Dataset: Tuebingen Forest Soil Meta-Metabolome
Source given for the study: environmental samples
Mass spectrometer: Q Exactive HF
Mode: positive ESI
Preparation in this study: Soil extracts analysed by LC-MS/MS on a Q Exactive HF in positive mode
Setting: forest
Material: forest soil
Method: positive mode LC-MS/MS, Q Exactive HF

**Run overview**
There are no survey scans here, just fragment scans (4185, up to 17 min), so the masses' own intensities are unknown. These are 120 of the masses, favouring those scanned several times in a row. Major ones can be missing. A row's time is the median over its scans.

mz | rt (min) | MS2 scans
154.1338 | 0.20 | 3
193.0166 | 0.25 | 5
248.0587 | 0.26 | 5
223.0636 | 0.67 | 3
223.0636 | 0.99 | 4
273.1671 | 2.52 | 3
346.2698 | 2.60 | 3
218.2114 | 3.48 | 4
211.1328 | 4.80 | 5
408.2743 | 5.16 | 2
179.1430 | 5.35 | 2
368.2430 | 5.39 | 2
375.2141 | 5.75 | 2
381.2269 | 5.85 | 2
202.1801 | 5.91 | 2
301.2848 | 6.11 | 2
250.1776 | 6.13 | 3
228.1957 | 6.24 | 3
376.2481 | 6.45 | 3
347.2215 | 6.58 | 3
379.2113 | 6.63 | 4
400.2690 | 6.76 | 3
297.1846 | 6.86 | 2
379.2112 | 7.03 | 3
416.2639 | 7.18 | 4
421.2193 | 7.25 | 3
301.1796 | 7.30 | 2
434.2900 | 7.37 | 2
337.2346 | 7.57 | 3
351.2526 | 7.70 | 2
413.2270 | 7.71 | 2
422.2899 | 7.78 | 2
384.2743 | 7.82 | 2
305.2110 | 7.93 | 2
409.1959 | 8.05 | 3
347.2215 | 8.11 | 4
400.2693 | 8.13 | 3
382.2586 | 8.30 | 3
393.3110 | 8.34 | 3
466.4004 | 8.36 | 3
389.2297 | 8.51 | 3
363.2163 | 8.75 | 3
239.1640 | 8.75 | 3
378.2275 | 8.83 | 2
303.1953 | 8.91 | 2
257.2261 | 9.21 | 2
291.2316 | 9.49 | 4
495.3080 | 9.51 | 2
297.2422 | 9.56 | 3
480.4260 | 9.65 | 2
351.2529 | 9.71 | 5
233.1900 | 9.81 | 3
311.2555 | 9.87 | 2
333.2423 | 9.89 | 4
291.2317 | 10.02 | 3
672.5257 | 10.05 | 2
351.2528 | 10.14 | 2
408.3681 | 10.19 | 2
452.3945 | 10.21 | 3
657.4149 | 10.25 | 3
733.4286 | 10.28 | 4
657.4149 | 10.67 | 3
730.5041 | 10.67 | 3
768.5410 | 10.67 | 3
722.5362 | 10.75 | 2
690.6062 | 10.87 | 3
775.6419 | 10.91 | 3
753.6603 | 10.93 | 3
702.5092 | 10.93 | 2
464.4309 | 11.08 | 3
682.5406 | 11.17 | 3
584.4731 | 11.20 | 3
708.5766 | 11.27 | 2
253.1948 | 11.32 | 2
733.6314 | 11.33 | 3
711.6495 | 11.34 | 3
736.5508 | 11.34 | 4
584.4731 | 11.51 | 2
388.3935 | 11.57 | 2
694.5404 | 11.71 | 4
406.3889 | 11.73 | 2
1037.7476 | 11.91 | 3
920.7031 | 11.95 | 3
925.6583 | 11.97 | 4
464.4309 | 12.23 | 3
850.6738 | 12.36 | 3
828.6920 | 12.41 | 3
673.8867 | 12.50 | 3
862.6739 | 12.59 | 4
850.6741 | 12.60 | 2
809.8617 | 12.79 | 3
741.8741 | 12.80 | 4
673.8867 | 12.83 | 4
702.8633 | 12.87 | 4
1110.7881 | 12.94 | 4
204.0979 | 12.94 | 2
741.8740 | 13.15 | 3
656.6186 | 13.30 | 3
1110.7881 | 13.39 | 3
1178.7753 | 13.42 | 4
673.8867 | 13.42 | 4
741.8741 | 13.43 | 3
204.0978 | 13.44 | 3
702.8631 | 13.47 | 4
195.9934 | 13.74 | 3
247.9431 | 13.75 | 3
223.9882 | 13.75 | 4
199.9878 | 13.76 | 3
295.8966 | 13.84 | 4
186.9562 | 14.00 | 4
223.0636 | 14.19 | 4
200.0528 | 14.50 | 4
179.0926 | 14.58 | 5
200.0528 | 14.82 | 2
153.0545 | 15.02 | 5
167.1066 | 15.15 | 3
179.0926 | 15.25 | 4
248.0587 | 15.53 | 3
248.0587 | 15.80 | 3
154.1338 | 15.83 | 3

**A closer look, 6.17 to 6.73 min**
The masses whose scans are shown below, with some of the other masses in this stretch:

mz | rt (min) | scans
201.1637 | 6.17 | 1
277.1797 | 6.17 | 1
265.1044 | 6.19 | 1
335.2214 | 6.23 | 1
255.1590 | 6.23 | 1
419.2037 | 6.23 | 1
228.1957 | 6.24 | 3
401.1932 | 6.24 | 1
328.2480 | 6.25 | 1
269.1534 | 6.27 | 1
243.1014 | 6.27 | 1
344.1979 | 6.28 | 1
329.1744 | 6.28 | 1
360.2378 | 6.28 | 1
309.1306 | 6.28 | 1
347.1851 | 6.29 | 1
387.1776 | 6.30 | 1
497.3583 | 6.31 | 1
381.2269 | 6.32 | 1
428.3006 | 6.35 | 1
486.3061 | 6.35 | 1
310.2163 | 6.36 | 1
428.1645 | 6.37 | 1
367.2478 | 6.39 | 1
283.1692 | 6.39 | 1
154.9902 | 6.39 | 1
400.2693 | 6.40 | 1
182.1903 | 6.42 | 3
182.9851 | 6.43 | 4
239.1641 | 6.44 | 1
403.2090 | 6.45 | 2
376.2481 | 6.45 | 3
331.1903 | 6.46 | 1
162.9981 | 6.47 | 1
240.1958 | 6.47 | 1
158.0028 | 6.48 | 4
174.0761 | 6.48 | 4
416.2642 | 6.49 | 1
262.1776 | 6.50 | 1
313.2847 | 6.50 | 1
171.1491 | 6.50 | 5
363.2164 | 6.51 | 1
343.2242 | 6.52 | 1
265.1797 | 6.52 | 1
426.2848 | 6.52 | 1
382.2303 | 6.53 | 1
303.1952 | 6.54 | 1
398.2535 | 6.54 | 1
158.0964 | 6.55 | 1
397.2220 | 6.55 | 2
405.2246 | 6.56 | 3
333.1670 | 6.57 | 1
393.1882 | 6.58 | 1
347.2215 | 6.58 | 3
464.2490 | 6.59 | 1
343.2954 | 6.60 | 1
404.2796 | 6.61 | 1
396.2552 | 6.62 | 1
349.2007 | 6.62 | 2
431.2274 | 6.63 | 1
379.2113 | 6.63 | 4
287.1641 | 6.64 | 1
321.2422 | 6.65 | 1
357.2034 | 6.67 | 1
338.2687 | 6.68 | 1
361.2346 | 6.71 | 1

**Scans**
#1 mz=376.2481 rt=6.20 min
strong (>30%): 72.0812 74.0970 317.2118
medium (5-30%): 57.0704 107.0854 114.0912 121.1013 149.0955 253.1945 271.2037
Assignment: Best ion formula, uncertain: C22H34NO4+.
Peaks: 317.2118: C20H29O3+ loss of C2H5NO; 253.1945: C19H25+ loss of C3H9NO4; 149.0955: C10H13O+; 114.0912: C6H12NO+; 107.0854: C8H11+; 74.0970: C4H12N+; 72.0812: C4H10N+; 57.0704: C4H9+

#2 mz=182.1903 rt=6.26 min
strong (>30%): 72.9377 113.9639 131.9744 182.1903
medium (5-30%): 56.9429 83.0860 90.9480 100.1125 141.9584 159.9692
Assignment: Best ion formula, uncertain: C12H24N+. Much of the strong signal is not assigned to this ion.

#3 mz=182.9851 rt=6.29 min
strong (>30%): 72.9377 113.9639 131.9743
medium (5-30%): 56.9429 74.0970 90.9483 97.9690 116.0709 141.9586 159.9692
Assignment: Reads as inorganic or metal-containing ion.

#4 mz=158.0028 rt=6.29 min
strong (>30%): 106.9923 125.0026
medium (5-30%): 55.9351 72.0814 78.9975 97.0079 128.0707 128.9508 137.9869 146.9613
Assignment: No annotation.

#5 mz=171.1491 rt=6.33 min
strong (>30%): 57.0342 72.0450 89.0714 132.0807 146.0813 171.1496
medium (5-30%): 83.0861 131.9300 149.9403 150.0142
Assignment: C9H19N2O+; most likely C9H18N2O as [M+H]+. No structure assigned.
Peaks: 171.1496: C9H19N2O+ (precursor); 89.0714: C3H9N2O+ loss of C6H10; 83.0861: C6H11+ loss of C3H8N2O; 72.0450: C3H6NO+ loss of C6H13N; 57.0342: C3H5O+ loss of C6H14N2

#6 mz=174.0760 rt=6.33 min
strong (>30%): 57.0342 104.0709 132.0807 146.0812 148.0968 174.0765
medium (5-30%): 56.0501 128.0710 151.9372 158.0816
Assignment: Composition C7H12NO4+; not identified further.

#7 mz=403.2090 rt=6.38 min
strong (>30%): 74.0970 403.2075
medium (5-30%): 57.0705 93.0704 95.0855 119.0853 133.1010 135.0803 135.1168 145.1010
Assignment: C21H32NaO6+; most likely C21H32O6 as [M+Na]+. No structure assigned. Much of the strong signal is not assigned to this ion.

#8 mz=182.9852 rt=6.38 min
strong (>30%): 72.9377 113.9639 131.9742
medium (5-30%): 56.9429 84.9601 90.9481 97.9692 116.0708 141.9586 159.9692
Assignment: Reads as inorganic or metal-containing ion.

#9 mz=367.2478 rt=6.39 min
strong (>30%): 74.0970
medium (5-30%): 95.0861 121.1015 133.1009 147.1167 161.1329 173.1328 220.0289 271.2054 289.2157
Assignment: Best ion formula, uncertain: C21H35O5+. Much of the strong signal is not assigned to this ion.

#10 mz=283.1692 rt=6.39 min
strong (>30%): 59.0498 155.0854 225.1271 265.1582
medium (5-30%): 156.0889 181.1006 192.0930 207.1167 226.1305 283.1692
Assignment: Composition C19H23O2+; not identified further.
Peaks: 283.1692: C19H23O2+ (precursor); 265.1582: C19H21O+ loss of H2O; 225.1271: C16H17O+ loss of C3H6O; 207.1167: C16H15+ loss of C3H8O2; 192.0930: C15H12+•; 181.1006: C14H13+ loss of C5H10O2; 155.0854: C12H11+ loss of C7H12O2; 59.0498: C3H7O+

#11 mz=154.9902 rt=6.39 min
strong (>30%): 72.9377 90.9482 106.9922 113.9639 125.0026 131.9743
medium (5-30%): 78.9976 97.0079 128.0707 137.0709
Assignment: Reads as iron adduct ion (FeC4H7N2O+).

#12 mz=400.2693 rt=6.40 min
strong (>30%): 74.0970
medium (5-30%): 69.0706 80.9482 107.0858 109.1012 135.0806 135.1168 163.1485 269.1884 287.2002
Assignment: Best ion formula, uncertain: C21H38NO6+.
Peaks: 287.2002: C19H27O2+; 163.1485: C12H19+; 135.1168: C10H15+; 135.0806: C9H11O+; 109.1012: C8H13+; 107.0858: C8H11+; 74.0970: C4H12N+; 69.0706: C5H9+

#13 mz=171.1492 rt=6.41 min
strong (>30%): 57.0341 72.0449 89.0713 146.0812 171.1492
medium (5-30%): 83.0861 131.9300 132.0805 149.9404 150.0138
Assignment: C9H19N2O+; most likely C9H18N2O as [M+H]+. No structure assigned.
Peaks: 171.1492: C9H19N2O+ (precursor); 89.0713: C3H9N2O+ loss of C6H10; 83.0861: C6H11+ loss of C3H8N2O; 72.0449: C3H6NO+ loss of C6H13N; 57.0341: C3H5O+ loss of C6H14N2

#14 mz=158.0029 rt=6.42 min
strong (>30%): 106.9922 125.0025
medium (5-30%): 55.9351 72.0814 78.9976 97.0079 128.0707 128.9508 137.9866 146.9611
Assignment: Unassigned.

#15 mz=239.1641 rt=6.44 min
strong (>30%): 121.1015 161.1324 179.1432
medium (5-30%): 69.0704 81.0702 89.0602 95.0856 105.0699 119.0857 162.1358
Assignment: C14H23O3+; most likely C14H22O3 as [M+H]+. No structure assigned.
Peaks: 179.1432: C12H19O+ loss of C2H4O2; 161.1324: C12H17+ loss of C2H6O3; 119.0857: C9H11+ loss of C5H12O3; 105.0699: C8H9+ loss of C6H14O3; 95.0856: C7H11+ loss of C7H12O3; 81.0702: C6H9+ loss of C8H14O3; 69.0704: C5H9+ loss of C9H14O3

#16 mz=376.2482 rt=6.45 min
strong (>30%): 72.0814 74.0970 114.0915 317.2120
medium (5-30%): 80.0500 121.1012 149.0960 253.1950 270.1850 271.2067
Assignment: Best ion formula, uncertain: C22H34NO4+.
Peaks: 317.2120: C20H29O3+ loss of C2H5NO; 271.2067: C19H27O+ loss of C3H7NO3; 270.1850: C18H24NO+ loss of C4H10O3; 253.1950: C19H25+ loss of C3H9NO4; 149.0960: C10H13O+; 114.0915: C6H12NO+; 80.0500: C5H6N+; 74.0970: C4H12N+; 72.0814: C4H10N+

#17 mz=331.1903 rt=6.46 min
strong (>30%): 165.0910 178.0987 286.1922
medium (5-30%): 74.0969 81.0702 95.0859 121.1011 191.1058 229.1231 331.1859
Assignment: Composition C20H27O4+; not identified further.
Peaks: 286.1922: C19H26O2+•; 229.1231: C15H17O2+ loss of C5H10O2; 178.0987: C11H14O2+•; 165.0910: C10H13O2+ loss of C10H14O2; 95.0859: C7H11+; 81.0702: C6H9+

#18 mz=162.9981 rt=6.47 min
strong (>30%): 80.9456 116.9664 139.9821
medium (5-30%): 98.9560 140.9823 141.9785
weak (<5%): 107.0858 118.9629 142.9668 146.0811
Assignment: Reads as inorganic or metal-containing ion.

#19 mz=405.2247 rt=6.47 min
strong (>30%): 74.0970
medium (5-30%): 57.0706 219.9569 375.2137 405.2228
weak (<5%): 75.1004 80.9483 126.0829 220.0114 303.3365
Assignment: Composition C21H34NaO6+; not identified further. This scan alone may not settle the call. Much of the strong signal is not assigned to this ion.

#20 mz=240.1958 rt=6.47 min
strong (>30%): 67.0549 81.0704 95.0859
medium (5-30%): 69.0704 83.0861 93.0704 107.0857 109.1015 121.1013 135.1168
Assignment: Composition C14H26NO2+; not identified further.
Peaks: 135.1168: C10H15+ loss of C4H11NO2; 109.1015: C8H13+ loss of C6H13NO2; 107.0857: C8H11+ loss of C6H15NO2; 95.0859: C7H11+ loss of C7H15NO2; 93.0704: C7H9+ loss of C7H17NO2; 83.0861: C6H11+ loss of C8H15NO2; 81.0704: C6H9+ loss of C8H17NO2; 69.0704: C5H9+ loss of C9H17NO2; 67.0549: C5H7+ loss of C9H19NO2

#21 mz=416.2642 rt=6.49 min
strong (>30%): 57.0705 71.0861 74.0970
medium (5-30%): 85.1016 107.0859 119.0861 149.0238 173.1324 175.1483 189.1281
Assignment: Best ion formula, uncertain: C21H38NO7+. This ion alone may not settle the call.
Peaks: 189.1281: C13H17O+; 175.1483: C13H19+; 173.1324: C13H17+; 149.0238: C8H5O3+; 119.0861: C9H11+; 107.0859: C8H11+; 85.1016: C6H13+; 74.0970: C4H12N+; 71.0861: C5H11+; 57.0705: C4H9+

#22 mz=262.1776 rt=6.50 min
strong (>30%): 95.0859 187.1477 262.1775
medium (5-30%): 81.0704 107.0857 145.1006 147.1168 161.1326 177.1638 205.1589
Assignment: Composition C14H25NNaO2+; not identified further. This ion alone may not settle the call.
Peaks: 262.1775: C14H25NNaO2+ (precursor); 205.1589: C14H21O+; 187.1477: C14H19+; 177.1638: C13H21+ loss of CH4NNaO2; 161.1326: C12H17+; 147.1168: C11H15+; 145.1006: C11H13+; 107.0857: C8H11+ loss of C6H14NNaO2; 95.0859: C7H11+ loss of C7H14NNaO2; 81.0704: C6H9+ loss of C8H16NNaO2

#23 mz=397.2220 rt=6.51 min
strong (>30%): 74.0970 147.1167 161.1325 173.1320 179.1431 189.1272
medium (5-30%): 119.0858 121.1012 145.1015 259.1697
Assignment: C21H33O7+; most likely C21H32O7 as [M+H]+. No structure assigned.
Peaks: 259.1697: C17H23O2+ loss of C4H10O5; 189.1272: C13H17O+; 179.1431: C12H19O+; 173.1320: C13H17+; 161.1325: C12H17+; 147.1167: C11H15+; 145.1015: C11H13+; 119.0858: C9H11+

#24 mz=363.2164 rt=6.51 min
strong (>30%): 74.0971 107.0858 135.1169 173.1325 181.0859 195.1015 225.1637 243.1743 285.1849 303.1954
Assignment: C21H31O5+; most likely C21H30O5 as [M+H]+. No structure assigned.
Structure candidates for C21H30O5 [M+H]+, most likely first: 0.07 CC(=O)OC1CCC2(C)C(CCC3C4CCC(=O)OC4(C)CC(=O)C32)C1; 0.04 CC(=O)OC1CCC2(C)C(CCC3(C)C(=O)C4(C)OC(=O)CC342)C1(C)C; 0.89 none of these
Peaks: 303.1954: C19H27O3+ loss of C2H4O2; 285.1849: C19H25O2+ loss of C2H6O3; 243.1743: C17H23O+ loss of C4H8O4; 225.1637: C17H21+ loss of C4H10O5; 195.1015: C11H15O3+ loss of C10H16O2; 181.0859: C10H13O3+ loss of C11H18O2; 173.1325: C13H17+ loss of C8H14O5; 135.1169: C10H15+; 107.0858: C8H11+

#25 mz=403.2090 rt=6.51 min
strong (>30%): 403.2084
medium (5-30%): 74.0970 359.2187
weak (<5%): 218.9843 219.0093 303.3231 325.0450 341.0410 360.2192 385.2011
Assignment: Composition C21H32NaO6+; not identified further. This scan alone may not settle the call.

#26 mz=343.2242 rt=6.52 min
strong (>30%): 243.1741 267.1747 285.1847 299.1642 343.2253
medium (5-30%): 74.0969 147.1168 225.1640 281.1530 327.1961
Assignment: Composition C20H32NaO3+; not identified further. This ion alone may not settle the call.

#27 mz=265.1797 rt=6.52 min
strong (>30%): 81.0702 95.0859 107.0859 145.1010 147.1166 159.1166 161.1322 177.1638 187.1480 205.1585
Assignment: C16H25O3+; most likely C16H24O3 as [M+H]+. No structure assigned.
Peaks: 205.1585: C14H21O+ loss of C2H4O2; 187.1480: C14H19+ loss of C2H6O3; 177.1638: C13H21+ loss of C3H4O3; 161.1322: C12H17+ loss of C4H8O3; 159.1166: C12H15+ loss of C4H10O3; 147.1166: C11H15+ loss of C5H10O3; 145.1010: C11H13+ loss of C5H12O3; 107.0859: C8H11+ loss of C8H14O3; 95.0859: C7H11+ loss of C9H14O3; 81.0702: C6H9+ loss of C10H16O3

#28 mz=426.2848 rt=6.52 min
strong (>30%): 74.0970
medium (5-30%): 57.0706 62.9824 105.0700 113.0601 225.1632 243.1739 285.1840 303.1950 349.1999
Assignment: Best ion formula, uncertain: C23H40NO6+.
Peaks: 225.1632: C17H21+; 113.0601: C6H9O2+; 105.0700: C8H9+; 74.0970: C4H12N+; 57.0706: C4H9+

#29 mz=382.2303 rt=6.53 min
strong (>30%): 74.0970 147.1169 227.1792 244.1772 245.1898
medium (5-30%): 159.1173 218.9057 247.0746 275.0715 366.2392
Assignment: Best ion formula, uncertain: C21H33O6+. The selected precursor is its M+1 isotope peak.

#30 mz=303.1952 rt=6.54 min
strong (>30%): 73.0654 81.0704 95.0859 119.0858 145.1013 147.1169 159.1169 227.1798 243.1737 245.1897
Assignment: Composition C19H27O3+; not identified further. May be an in-source fragment.
Peaks: 245.1897: C17H25O+ loss of C2H2O2; 243.1737: C17H23O+ loss of C2H4O2; 227.1798: C17H23+ loss of C2H4O3; 159.1169: C12H15+ loss of C7H12O3; 147.1169: C11H15+ loss of C8H12O3; 145.1013: C11H13+ loss of C8H14O3; 119.0858: C9H11+ loss of C10H16O3; 95.0859: C7H11+; 81.0704: C6H9+; 73.0654: C4H9O+

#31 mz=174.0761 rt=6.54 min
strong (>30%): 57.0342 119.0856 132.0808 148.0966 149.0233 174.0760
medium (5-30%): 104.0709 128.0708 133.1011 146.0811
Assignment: Composition C7H12NO4+; not identified further.

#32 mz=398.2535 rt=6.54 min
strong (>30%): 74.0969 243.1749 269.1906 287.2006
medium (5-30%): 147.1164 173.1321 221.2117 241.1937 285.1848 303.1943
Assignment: Best ion formula, uncertain: C21H36NO6+.
Peaks: 287.2006: C19H27O2+; 285.1848: C19H25O2+; 269.1906: C19H25O+; 173.1321: C13H17+; 147.1164: C11H15+

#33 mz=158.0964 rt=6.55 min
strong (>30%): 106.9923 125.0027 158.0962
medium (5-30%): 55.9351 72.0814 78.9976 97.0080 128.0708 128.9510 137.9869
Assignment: Not annotated.

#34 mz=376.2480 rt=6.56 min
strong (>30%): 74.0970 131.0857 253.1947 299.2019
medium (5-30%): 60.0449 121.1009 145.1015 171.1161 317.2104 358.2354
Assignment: Composition C22H34NO4+; not identified further.
Peaks: 299.2019: C20H27O2+ loss of C2H7NO2; 253.1947: C19H25+ loss of C3H9NO4; 171.1161: C13H15+; 145.1015: C11H13+; 131.0857: C10H11+; 74.0970: C4H12N+; 60.0449: C2H6NO+

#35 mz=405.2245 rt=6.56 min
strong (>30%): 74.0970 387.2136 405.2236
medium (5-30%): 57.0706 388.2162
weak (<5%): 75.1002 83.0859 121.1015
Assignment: C21H34NaO6+; most likely C21H34O6 as [M+Na]+. No structure assigned.

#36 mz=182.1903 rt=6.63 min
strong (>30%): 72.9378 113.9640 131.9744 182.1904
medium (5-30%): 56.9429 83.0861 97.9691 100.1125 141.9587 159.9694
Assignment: Best ion formula, uncertain: C12H24N+. Much of the strong signal is not assigned to this ion.

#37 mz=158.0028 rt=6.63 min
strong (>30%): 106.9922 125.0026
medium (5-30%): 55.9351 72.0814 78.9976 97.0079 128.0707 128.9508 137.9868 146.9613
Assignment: No annotation.

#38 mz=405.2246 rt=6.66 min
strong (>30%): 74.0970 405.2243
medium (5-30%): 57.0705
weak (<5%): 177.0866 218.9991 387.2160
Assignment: Composition C21H34NaO6+; not identified further. This scan alone may not settle the call. Much of the strong signal is not assigned to this ion.

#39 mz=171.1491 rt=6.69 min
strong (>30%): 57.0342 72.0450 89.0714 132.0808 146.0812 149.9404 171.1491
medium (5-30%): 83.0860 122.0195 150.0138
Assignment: C9H19N2O+; most likely C9H18N2O as [M+H]+. No structure assigned.
Peaks: 171.1491: C9H19N2O+ (precursor); 89.0714: C3H9N2O+ loss of C6H10; 83.0860: C6H11+ loss of C3H8N2O; 72.0450: C3H6NO+ loss of C6H13N; 57.0342: C3H5O+ loss of C6H14N2

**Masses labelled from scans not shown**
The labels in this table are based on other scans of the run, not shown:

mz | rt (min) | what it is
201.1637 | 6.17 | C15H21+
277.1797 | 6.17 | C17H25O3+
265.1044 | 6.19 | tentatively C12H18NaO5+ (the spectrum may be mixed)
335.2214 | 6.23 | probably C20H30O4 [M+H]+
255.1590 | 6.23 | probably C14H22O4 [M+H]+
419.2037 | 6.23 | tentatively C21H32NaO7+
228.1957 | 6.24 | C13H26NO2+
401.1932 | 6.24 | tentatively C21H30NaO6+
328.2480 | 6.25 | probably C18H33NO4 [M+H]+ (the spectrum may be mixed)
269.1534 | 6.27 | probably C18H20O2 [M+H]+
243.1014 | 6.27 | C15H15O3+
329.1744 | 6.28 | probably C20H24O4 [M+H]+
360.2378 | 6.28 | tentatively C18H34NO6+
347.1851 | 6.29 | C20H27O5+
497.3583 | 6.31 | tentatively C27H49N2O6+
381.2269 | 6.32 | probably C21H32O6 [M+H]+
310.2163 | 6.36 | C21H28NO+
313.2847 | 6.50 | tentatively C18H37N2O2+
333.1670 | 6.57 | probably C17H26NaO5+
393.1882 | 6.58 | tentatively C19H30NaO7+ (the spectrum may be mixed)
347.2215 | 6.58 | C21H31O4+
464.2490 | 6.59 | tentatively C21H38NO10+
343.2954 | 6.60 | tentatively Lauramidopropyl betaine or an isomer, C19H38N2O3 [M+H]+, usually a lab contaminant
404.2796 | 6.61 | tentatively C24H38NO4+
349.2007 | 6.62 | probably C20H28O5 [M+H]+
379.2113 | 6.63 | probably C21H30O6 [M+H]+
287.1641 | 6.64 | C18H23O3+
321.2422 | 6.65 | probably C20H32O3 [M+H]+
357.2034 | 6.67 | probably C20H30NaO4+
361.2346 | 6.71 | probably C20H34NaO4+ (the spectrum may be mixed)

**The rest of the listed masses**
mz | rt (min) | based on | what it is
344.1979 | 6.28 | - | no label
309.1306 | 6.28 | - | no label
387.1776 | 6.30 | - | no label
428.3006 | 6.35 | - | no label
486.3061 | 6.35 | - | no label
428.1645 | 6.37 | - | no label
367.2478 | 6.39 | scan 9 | tentatively C21H35O5+ (the spectrum may be mixed)
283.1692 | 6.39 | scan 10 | C19H23O2+
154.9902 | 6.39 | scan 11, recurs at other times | probably an iron adduct ion (perhaps background, or a peak's tail)
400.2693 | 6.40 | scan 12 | tentatively C21H38NO6+
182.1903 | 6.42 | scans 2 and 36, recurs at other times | tentatively C12H24N+ (the spectrum may be mixed) (perhaps background, or a peak's tail)
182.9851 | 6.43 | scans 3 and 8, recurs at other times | probably an inorganic or metal-containing ion (perhaps background, or a peak's tail)
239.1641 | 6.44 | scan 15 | probably C14H22O3 [M+H]+
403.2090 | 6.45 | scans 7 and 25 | probably C21H32O6 [M+Na]+ (the spectrum may be mixed)
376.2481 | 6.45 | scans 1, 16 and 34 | tentatively C22H34NO4+
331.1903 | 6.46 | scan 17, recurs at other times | C20H27O4+ (perhaps background, or a peak's tail)
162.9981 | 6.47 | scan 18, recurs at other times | probably an inorganic or metal-containing ion (perhaps background, or a peak's tail)
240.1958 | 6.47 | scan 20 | C14H26NO2+
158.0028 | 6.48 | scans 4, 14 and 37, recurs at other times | no label (perhaps background, or a peak's tail)
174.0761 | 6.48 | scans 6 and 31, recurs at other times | probably C7H12NO4+ (perhaps background, or a peak's tail)
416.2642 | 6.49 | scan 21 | tentatively C21H38NO7+
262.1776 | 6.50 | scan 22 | probably C14H25NNaO2+
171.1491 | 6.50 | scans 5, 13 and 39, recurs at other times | probably C9H18N2O [M+H]+ (perhaps background, or a peak's tail)
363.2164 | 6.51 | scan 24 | probably C21H30O5 [M+H]+
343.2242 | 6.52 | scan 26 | probably C20H32NaO3+
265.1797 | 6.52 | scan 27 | probably C16H24O3 [M+H]+
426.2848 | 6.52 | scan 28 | tentatively C23H40NO6+
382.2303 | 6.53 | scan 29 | perhaps an isotope peak of C21H33O6+
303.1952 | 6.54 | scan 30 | C19H27O3+
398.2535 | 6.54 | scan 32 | tentatively C21H36NO6+
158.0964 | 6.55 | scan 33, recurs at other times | no label (perhaps background, or a peak's tail)
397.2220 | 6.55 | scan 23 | probably C21H32O7 [M+H]+
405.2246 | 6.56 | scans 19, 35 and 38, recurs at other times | probably C21H34O6 [M+Na]+ (perhaps background, or a peak's tail)
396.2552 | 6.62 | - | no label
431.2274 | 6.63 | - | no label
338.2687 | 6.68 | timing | probably [M+NH4]+ of the molecule that gives 321.2422 (C20H32O3)

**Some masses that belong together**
- At 6.65 min, 2 masses probably come from one molecule, C20H32O3: 321.2422 [M+H]+ and 338.2687 [M+NH4]+.